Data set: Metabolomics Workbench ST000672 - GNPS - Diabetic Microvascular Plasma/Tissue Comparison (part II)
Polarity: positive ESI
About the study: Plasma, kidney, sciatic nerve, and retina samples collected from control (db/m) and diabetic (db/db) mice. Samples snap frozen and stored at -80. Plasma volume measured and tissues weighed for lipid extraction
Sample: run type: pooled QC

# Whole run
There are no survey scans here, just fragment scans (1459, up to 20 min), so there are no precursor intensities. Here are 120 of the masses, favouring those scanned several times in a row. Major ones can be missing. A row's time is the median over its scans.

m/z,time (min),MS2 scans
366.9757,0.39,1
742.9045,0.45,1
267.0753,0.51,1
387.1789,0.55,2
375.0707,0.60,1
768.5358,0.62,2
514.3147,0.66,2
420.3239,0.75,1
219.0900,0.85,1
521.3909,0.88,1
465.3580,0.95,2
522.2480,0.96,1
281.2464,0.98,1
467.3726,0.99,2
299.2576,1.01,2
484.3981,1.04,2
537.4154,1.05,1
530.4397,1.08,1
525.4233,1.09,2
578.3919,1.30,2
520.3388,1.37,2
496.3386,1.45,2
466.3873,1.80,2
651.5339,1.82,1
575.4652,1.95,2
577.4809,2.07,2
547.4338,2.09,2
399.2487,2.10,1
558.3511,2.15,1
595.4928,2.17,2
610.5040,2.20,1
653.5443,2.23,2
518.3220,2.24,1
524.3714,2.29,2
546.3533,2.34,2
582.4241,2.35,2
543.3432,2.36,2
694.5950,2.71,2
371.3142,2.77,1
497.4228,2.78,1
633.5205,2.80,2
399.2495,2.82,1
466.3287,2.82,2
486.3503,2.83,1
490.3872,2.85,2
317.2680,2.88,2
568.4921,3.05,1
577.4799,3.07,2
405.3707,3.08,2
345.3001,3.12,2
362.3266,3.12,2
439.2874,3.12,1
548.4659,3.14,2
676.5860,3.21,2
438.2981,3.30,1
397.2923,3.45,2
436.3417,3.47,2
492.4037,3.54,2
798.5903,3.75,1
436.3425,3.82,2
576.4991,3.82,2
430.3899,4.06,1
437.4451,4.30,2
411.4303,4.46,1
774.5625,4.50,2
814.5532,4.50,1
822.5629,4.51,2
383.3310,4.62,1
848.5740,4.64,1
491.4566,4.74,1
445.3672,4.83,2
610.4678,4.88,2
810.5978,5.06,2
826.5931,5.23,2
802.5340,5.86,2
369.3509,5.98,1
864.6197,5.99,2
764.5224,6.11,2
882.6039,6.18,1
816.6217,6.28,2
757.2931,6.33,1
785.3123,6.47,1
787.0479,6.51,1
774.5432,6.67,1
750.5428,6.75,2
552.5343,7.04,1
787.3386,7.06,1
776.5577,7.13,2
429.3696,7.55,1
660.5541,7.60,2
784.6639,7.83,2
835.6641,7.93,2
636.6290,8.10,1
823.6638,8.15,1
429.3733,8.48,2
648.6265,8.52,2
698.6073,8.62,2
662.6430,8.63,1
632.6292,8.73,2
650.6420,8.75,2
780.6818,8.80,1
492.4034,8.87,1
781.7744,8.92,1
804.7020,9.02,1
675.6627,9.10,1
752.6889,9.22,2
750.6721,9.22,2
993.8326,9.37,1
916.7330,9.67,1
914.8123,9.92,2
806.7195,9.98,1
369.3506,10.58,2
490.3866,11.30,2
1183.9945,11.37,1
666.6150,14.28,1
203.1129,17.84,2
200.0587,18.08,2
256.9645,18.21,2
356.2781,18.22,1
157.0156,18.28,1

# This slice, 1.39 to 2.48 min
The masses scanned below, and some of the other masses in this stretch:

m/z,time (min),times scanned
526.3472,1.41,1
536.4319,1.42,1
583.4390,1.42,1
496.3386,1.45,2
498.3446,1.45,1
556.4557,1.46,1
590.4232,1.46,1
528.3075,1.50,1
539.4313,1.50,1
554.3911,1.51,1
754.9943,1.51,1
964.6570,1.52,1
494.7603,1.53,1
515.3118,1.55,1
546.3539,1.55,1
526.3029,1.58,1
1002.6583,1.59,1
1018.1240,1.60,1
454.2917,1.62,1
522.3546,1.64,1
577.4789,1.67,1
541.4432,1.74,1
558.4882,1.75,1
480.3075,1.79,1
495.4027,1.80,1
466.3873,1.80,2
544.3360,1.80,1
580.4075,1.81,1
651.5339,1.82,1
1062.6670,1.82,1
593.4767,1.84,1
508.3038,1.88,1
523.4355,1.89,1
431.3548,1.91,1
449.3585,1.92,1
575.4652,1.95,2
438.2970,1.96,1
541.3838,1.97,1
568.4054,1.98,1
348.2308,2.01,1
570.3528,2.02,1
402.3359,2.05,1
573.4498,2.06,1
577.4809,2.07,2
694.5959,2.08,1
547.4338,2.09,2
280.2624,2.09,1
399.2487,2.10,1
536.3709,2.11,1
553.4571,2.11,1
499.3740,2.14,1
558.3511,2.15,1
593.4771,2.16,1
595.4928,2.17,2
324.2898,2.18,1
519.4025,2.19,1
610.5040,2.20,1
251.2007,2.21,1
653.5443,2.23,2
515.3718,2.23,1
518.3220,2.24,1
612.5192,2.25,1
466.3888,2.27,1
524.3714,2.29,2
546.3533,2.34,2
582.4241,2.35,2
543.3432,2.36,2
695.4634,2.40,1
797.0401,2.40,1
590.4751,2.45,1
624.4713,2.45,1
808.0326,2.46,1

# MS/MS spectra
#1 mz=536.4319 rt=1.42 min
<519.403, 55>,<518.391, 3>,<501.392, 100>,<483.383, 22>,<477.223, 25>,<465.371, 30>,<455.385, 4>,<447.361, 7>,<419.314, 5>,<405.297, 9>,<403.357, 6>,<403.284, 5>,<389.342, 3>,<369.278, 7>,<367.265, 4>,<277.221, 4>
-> Ion C32H58NO5+, likely [M+NH4]+ of C32H54O5; structure open. (p = 0.76).
Annotated peaks: 403.357 C27H47O2+ (loss of C5H11NO3) | 419.314 C26H43O4+ (loss of C6H15NO) | 447.361 C32H47O+ | 465.371 C32H49O2+ | 483.383 C32H51O3+ (loss of 2 H2O + NH3) | 501.392 C32H53O4+ (loss of H2O + NH3) | 519.403 C32H55O5+ (loss of NH3)

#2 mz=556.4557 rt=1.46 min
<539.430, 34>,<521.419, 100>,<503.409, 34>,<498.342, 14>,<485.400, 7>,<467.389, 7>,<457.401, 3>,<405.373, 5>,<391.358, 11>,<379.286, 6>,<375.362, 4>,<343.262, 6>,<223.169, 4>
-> Tentative composition C32H62NO6+. (p = 0.59).
Structure candidates for C32H58O6 [M+NH4]+, most likely first: 13,20-dioxodotriacontanedioic acid, O=C(O)CCCCCCCCCCCC(=O)CCCCCCC(=O)CCCCCCCCCCCC(=O)O 34% | none of these 66%
Annotated peaks: 375.362 C26H47O+ (loss of C6H15NO5) | 391.358 C26H47O2+ (loss of C6H15NO4) | 405.373 C27H49O2+ (loss of C5H13NO4) | 467.389 C32H51O2+ | 485.400 C32H53O3+ | 503.409 C32H55O4+ (loss of 2 H2O + NH3) | 521.419 C32H57O5+ (loss of H2O + NH3) | 539.430 C32H59O6+ (loss of NH3)

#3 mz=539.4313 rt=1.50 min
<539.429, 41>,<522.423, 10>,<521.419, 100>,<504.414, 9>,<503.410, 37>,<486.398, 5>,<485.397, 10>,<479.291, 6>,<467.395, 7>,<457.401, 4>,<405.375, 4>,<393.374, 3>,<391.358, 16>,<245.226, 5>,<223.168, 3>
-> Ion C32H59O6+, likely [M+H]+ of C32H58O6; structure open. (p = 0.71).
Structure candidates for C32H58O6 [M+H]+, most likely first: 13,20-dioxodotriacontanedioic acid, O=C(O)CCCCCCCCCCCC(=O)CCCCCCC(=O)CCCCCCCCCCCC(=O)O 11% | none of these 89%
Annotated peaks: 245.226 C18H29+ | 391.358 C26H47O2+ (loss of C6H12O4) | 485.397 C32H53O3+ (loss of 3 H2O) | 503.410 C32H55O4+ (loss of 2 H2O) | 521.419 C32H57O5+ (loss of H2O) | 539.429 C32H59O6+ precursor

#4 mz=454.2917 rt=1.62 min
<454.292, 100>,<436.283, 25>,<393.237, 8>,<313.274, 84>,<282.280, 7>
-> LPE 16:0, C21H44NO7P, [M+H]+; lysophosphatidylethanolamine by its class-specific fragments.
Annotated peaks: 282.280 C18H36NO+ (loss of C3H9O6P) | 313.274 C19H37O3+ (loss of C2H8NO4P) | 436.283 C21H43NO6P+ (loss of H2O) | 454.292 C21H45NO7P+ precursor

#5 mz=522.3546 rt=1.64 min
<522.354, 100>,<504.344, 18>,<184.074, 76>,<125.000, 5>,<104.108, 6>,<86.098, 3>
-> lysophosphatidylcholine; LPC 18:1; C26H52NO7P; [M+H]+.
Annotated peaks: 104.108 C5H14NO+ | 125.000 C2H6O4P+ | 184.074 C5H15NO4P+ | 504.344 C26H51NO6P+ (loss of H2O) | 522.354 C26H53NO7P+ precursor

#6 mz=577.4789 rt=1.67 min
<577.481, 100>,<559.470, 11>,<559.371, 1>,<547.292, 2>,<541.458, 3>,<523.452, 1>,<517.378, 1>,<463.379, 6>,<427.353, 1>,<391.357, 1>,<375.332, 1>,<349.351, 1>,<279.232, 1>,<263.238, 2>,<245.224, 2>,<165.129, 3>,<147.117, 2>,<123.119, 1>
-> Mass differences fit H2O to 559.470, 2 H2O to 541.458, 3 H2O to 523.452. Small ions: 165.129 C11H17O+, 147.117 C11H15+. Candidate ion formulas, none certain: C34H66NaO5+, score 0.20. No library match.

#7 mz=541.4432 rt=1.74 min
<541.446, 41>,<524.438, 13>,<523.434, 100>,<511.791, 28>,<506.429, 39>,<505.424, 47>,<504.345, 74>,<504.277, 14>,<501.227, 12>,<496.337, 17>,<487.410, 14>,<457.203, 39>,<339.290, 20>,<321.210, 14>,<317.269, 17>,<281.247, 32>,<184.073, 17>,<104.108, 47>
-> Tentative composition C32H61O6+.

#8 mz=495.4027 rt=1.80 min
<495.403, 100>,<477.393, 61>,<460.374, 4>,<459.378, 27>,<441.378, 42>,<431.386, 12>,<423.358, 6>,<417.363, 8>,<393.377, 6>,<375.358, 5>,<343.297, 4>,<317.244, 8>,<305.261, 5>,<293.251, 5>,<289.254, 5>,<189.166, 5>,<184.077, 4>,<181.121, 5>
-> Mass differences fit H2O to 477.393. No formula scored well. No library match.

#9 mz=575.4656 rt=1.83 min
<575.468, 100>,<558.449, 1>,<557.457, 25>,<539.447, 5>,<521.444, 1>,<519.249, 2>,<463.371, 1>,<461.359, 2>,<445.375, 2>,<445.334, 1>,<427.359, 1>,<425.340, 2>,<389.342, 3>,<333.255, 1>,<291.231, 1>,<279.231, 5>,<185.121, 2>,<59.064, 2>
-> Ion C36H63O5+, likely [M+H]+ of C36H62O5; structure open. (p = 0.71).
Annotated peaks: 279.231 C18H31O2+ | 291.231 C19H31O2+ | 389.342 C26H45O2+ (loss of C10H18O3) | 427.359 C29H47O2+ (loss of C7H16O3) | 445.334 C28H45O4+ (loss of C8H18O) | 539.447 C36H59O3+ (loss of 2 H2O) | 557.457 C36H61O4+ (loss of H2O) | 575.468 C36H63O5+ precursor

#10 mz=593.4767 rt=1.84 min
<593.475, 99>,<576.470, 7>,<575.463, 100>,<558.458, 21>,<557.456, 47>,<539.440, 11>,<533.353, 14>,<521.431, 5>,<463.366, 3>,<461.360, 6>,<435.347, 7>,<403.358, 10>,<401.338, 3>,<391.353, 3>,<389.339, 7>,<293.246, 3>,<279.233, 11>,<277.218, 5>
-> Tentative composition C36H65O6+. Another ion of the same compound would help confirm this.

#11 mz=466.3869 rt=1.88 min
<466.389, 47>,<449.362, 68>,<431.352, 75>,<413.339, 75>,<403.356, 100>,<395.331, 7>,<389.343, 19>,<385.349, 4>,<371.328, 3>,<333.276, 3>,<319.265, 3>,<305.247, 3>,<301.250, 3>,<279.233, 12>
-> A weak lead: FA 28:4;O2, C28H48O4, [M+NH4]+. (p = 0.59).
Annotated peaks: 279.233 C18H31O2+ (loss of C10H21NO2) | 385.349 C27H45O+ | 389.343 C26H45O2+ (loss of C2H7NO2) | 395.331 C28H43O+ | 403.356 C27H47O2+ (loss of CH5NO2) | 431.352 C28H47O3+ (loss of H2O + NH3) | 449.362 C28H49O4+ (loss of NH3) | 466.389 C28H52NO4+ precursor

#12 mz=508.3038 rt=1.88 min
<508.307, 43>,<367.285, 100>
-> Tentative composition C24H47NO8P+. Another ion of the same compound would help confirm this. (p = 0.53).
Annotated peaks: 367.285 C22H39O4+ (loss of C2H8NO4P) | 508.307 C24H47NO8P+ precursor

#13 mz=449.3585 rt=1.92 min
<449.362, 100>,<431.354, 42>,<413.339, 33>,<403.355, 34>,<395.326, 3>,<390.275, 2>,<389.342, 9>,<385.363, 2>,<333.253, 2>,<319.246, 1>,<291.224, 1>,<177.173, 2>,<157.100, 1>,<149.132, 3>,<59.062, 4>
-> Tentative composition C28H49O4+. Another ion of the same compound would help confirm this. (p = 0.55).
Annotated peaks: 149.132 C11H17+ | 389.342 C26H45O2+ (loss of C2H4O2) | 403.355 C27H47O2+ (loss of CH2O2) | 431.354 C28H47O3+ (loss of H2O) | 449.362 C28H49O4+ precursor

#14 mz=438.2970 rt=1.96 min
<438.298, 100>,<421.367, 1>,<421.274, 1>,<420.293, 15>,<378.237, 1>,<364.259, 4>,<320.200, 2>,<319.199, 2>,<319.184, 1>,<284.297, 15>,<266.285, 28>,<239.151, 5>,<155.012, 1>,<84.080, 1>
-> [M+H]+ of LPE O-16:1, C21H44NO6P. (p = 0.91).
Annotated peaks: 266.285 C18H36N+ (loss of C3H9O6P) | 284.297 C18H38NO+ (loss of C3H7O5P) | 320.200 C15H31NO4P+ (loss of C6H14O2) | 438.298 C21H45NO6P+ precursor

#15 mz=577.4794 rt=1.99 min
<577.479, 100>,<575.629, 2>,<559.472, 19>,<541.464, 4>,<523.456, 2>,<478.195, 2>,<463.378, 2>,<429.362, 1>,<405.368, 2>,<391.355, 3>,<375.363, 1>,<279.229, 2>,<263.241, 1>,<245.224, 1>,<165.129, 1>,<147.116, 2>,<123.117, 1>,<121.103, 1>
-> Mass differences fit H2O to 559.472. Small ions: 147.116 C11H15+. Candidate ion formulas, none certain: C31H65N2O7+, score 0.43. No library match.

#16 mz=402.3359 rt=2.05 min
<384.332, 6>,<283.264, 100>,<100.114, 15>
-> Candidate ion formulas, none certain: C26H44NO2+, score 0.78. If right, neutral C26H43NO2, [M+H]+. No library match.

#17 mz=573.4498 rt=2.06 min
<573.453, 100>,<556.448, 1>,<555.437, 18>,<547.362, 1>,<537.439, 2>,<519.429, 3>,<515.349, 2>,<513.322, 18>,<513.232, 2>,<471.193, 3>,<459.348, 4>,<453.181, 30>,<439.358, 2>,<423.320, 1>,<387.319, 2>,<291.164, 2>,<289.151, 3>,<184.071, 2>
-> Tentative composition C36H61O5+.

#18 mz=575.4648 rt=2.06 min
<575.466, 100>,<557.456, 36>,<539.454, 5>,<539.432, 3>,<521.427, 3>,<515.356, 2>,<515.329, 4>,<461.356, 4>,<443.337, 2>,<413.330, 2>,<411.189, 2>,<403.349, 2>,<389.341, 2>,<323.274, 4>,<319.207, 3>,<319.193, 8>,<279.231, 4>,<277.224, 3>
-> Tentative composition C36H63O5+. (p = 0.85).
Annotated peaks: 279.231 C18H31O2+ | 319.193 C19H27O4+ | 389.341 C26H45O2+ (loss of C10H18O3) | 557.456 C36H61O4+ (loss of H2O) | 575.466 C36H63O5+ precursor

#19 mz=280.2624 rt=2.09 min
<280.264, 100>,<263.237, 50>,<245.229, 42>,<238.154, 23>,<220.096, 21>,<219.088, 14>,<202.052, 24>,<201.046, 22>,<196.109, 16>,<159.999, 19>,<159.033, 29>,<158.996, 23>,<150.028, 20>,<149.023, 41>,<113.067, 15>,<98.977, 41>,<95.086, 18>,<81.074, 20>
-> Composition C18H34NO+; not identified further.

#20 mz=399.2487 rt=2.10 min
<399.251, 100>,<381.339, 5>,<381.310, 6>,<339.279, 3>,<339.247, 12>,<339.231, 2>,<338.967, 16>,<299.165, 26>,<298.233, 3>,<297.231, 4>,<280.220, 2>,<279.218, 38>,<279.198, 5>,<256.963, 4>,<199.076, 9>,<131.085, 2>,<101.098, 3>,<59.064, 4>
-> Tentative composition C18H40O7P+.

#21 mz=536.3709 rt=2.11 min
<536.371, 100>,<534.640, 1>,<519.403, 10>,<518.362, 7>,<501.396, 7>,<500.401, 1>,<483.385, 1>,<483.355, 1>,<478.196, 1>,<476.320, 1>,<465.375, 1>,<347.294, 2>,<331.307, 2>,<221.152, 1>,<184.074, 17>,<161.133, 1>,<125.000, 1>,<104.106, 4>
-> [M+H]+ of LPC 19:1, C27H54NO7P (rule-based lipid annotation). Double-bond position and branching are not determined.
Annotated peaks: 104.106 C5H14NO+ | 125.000 C2H6O4P+ | 161.133 C12H17+ | 184.074 C5H15NO4P+ | 518.362 C27H53NO6P+ (loss of H2O) | 536.371 C27H55NO7P+ precursor

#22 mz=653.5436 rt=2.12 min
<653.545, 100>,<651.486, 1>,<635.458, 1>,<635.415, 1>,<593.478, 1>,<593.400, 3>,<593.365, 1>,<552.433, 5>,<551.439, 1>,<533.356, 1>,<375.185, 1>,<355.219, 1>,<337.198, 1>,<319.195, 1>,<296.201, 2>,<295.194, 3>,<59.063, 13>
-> Tentative composition C38H73N2O6+. Another ion of the same compound would help confirm this.

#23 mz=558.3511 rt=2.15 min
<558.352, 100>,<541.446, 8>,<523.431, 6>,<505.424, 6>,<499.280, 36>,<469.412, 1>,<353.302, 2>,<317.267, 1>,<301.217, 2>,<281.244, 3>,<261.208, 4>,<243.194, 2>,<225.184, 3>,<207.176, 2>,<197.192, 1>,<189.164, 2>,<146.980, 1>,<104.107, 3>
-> Appears at about the same time as scan 21, and the two masses fit one molecule, C27H54NO7P, as [M+H]+ there and [M+Na]+ here. A weak lead: LPC 19:1, C27H54NO7P, [M+Na]+. (p = 0.60).
Annotated peaks: 104.107 C5H14NO+ | 189.164 C14H21+ | 225.184 C14H25O2+ | 261.208 C14H29O4+ | 301.217 C20H29O2+ | 353.302 C20H42NaO3+ | 499.280 C24H45NaO7P+ (loss of C3H9N) | 558.352 C27H54NNaO7P+ precursor

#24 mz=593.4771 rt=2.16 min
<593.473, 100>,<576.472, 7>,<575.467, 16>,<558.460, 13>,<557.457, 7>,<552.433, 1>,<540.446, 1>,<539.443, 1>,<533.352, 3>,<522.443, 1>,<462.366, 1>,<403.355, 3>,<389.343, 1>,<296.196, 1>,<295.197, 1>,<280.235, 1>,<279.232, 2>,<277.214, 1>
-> Mass differences fit H2O to 575.467, 2 H2O to 557.457. No formula scored well. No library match.

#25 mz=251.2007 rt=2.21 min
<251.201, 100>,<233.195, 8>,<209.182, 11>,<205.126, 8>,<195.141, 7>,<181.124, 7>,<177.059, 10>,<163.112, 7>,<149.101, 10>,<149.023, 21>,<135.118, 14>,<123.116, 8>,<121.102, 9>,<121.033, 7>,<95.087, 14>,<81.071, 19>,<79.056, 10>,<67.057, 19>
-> Small ions: 135.118 C10H15+, 95.087 C7H11+, 81.071 C6H9+. No formula scored well. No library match.

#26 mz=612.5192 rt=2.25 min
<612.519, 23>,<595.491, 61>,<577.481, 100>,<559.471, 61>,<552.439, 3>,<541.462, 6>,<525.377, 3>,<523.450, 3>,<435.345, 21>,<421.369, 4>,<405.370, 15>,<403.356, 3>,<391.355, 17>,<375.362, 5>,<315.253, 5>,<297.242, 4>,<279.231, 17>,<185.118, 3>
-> Ion C36H70NO6+, likely [M+NH4]+ of C36H66O6; structure open. (p = 0.86).
Annotated peaks: 279.231 C18H31O2+ | 297.242 C18H33O3+ | 315.253 C18H35O4+ | 375.362 C26H47O+ | 391.355 C26H47O2+ | 421.369 C27H49O3+ (loss of C9H21NO3) | 541.462 C36H61O3+ | 559.471 C36H63O4+ (loss of 2 H2O + NH3) | 577.481 C36H65O5+ (loss of H2O + NH3) | 595.491 C36H67O6+ (loss of NH3) | 612.519 C36H70NO6+ precursor

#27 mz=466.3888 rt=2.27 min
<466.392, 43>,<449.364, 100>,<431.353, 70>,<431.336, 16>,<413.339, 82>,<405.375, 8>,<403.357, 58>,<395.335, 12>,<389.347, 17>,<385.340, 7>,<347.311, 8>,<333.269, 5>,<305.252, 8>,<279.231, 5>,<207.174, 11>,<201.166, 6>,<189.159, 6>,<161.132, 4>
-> Mass differences fit NH3 to 449.364, H2O + NH3 to 431.353. No formula scored well. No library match.

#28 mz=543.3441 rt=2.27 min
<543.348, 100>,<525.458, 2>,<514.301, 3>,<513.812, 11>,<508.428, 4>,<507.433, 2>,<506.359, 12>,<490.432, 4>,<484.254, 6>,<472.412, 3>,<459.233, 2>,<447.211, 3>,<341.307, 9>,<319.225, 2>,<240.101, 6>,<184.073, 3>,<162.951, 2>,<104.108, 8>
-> Small ions: 104.108 C5H14NO+. Often a marker: 104.108 (choline); isomers are possible. No formula scored well. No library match.

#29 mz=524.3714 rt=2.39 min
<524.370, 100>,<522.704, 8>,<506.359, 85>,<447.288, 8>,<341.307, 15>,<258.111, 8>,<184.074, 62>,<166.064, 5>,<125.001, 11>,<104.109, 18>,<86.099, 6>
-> Level 3: LPC 18:0 | C26H54NO7P | [M+H]+.
Annotated peaks: 166.064 C5H13NO3P+ | 184.074 C5H15NO4P+ | 341.307 C21H41O3+ (loss of C5H14NO4P) | 447.288 C23H44O6P+ | 506.359 C26H53NO6P+ (loss of H2O) | 524.370 C26H55NO7P+ precursor

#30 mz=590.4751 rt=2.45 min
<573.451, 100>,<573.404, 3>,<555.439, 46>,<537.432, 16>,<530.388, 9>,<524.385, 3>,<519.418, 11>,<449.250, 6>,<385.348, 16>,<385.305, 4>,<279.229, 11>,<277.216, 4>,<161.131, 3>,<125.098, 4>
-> Tentative composition C36H64NO5+. (p = 0.77).
Annotated peaks: 385.348 C27H45O+ | 519.418 C36H55O2+ | 537.432 C36H57O3+ (loss of 2 H2O + NH3) | 555.439 C36H59O4+ (loss of H2O + NH3) | 573.451 C36H61O5+ (loss of NH3)

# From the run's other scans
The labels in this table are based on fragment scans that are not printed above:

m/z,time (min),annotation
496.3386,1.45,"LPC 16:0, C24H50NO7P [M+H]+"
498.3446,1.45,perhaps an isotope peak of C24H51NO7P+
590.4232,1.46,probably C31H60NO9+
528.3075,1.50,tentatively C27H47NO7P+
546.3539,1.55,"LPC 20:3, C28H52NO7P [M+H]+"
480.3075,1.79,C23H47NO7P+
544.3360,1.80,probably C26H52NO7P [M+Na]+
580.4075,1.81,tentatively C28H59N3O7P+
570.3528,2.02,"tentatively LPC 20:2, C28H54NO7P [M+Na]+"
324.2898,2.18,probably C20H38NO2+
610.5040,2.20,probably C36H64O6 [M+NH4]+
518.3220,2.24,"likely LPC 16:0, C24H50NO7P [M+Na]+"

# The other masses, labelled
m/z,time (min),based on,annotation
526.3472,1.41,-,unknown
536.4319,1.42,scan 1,probably C32H54O5 [M+NH4]+
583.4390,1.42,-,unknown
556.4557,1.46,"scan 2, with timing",probably [M+NH4]+ of the molecule that gives 539.4313 (C32H58O6)
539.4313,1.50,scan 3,probably C32H58O6 [M+H]+
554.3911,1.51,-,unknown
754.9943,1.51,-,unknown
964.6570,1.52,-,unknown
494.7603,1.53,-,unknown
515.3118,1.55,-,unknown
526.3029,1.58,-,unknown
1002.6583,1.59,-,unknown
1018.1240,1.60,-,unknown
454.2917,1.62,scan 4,"LPE 16:0, C21H44NO7P [M+H]+"
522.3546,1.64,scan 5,"LPC 18:1, C26H52NO7P [M+H]+"
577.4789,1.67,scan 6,unknown
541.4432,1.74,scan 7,tentatively C32H61O6+
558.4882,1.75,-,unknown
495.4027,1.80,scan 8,unknown
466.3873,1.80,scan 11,"tentatively FA 28:4;O2, C28H48O4 [M+NH4]+"
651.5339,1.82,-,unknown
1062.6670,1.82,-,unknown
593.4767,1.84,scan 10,tentatively C36H65O6+
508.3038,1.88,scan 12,tentatively C24H47NO8P+
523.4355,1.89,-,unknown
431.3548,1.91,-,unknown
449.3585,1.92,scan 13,tentatively C28H49O4+
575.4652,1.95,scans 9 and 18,probably C36H62O5 [M+H]+
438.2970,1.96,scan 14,"LPE O-16:1, C21H44NO6P [M+H]+"
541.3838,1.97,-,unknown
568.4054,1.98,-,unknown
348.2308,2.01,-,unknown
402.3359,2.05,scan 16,unknown
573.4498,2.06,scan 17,tentatively C36H61O5+
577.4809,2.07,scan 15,unknown
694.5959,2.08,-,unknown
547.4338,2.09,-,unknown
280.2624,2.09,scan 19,probably C18H34NO+
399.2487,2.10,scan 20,tentatively C18H40O7P+
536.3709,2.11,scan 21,"LPC 19:1, C27H54NO7P [M+H]+"
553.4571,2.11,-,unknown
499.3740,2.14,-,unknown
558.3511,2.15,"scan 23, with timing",probably [M+Na]+ of the molecule that gives 536.3709 (LPC 19:1)
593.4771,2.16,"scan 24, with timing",probably [M+H]+ of the molecule that gives 610.5040 (C36H64O6)
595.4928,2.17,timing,probably [M+H]+ of the molecule that gives 612.5192 (C36H66O6)
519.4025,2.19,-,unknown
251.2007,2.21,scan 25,unknown
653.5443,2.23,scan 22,tentatively C38H73N2O6+
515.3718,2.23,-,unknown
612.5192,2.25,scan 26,probably C36H66O6 [M+NH4]+
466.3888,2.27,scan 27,unknown
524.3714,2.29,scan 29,"LPC 18:0, C26H54NO7P [M+H]+"
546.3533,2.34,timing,probably [M+Na]+ of the molecule that gives 524.3714 (LPC 18:0)
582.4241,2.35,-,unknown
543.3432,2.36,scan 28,unknown
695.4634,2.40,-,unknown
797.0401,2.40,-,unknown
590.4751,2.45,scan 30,tentatively C36H64NO5+
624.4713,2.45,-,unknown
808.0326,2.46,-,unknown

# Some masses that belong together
- At 1.50 min, 2 masses probably come from one molecule, C32H58O6: 539.4313 [M+H]+ and 556.4557 [M+NH4]+.
- At 2.11 min, 2 masses probably come from one molecule, LPC 19:1 (C27H54NO7P): 536.3709 [M+H]+ and 558.3511 [M+Na]+.
- At 2.20 min, 2 masses probably come from one molecule, C36H64O6: 610.5040 [M+NH4]+ and 593.4771 [M+H]+.
- At 2.25 min, 2 masses probably come from one molecule, C36H66O6: 612.5192 [M+NH4]+ and 595.4928 [M+H]+.
- At 2.29 min, 2 masses probably come from one molecule, LPC 18:0 (C26H54NO7P): 524.3714 [M+H]+ and 546.3533 [M+Na]+.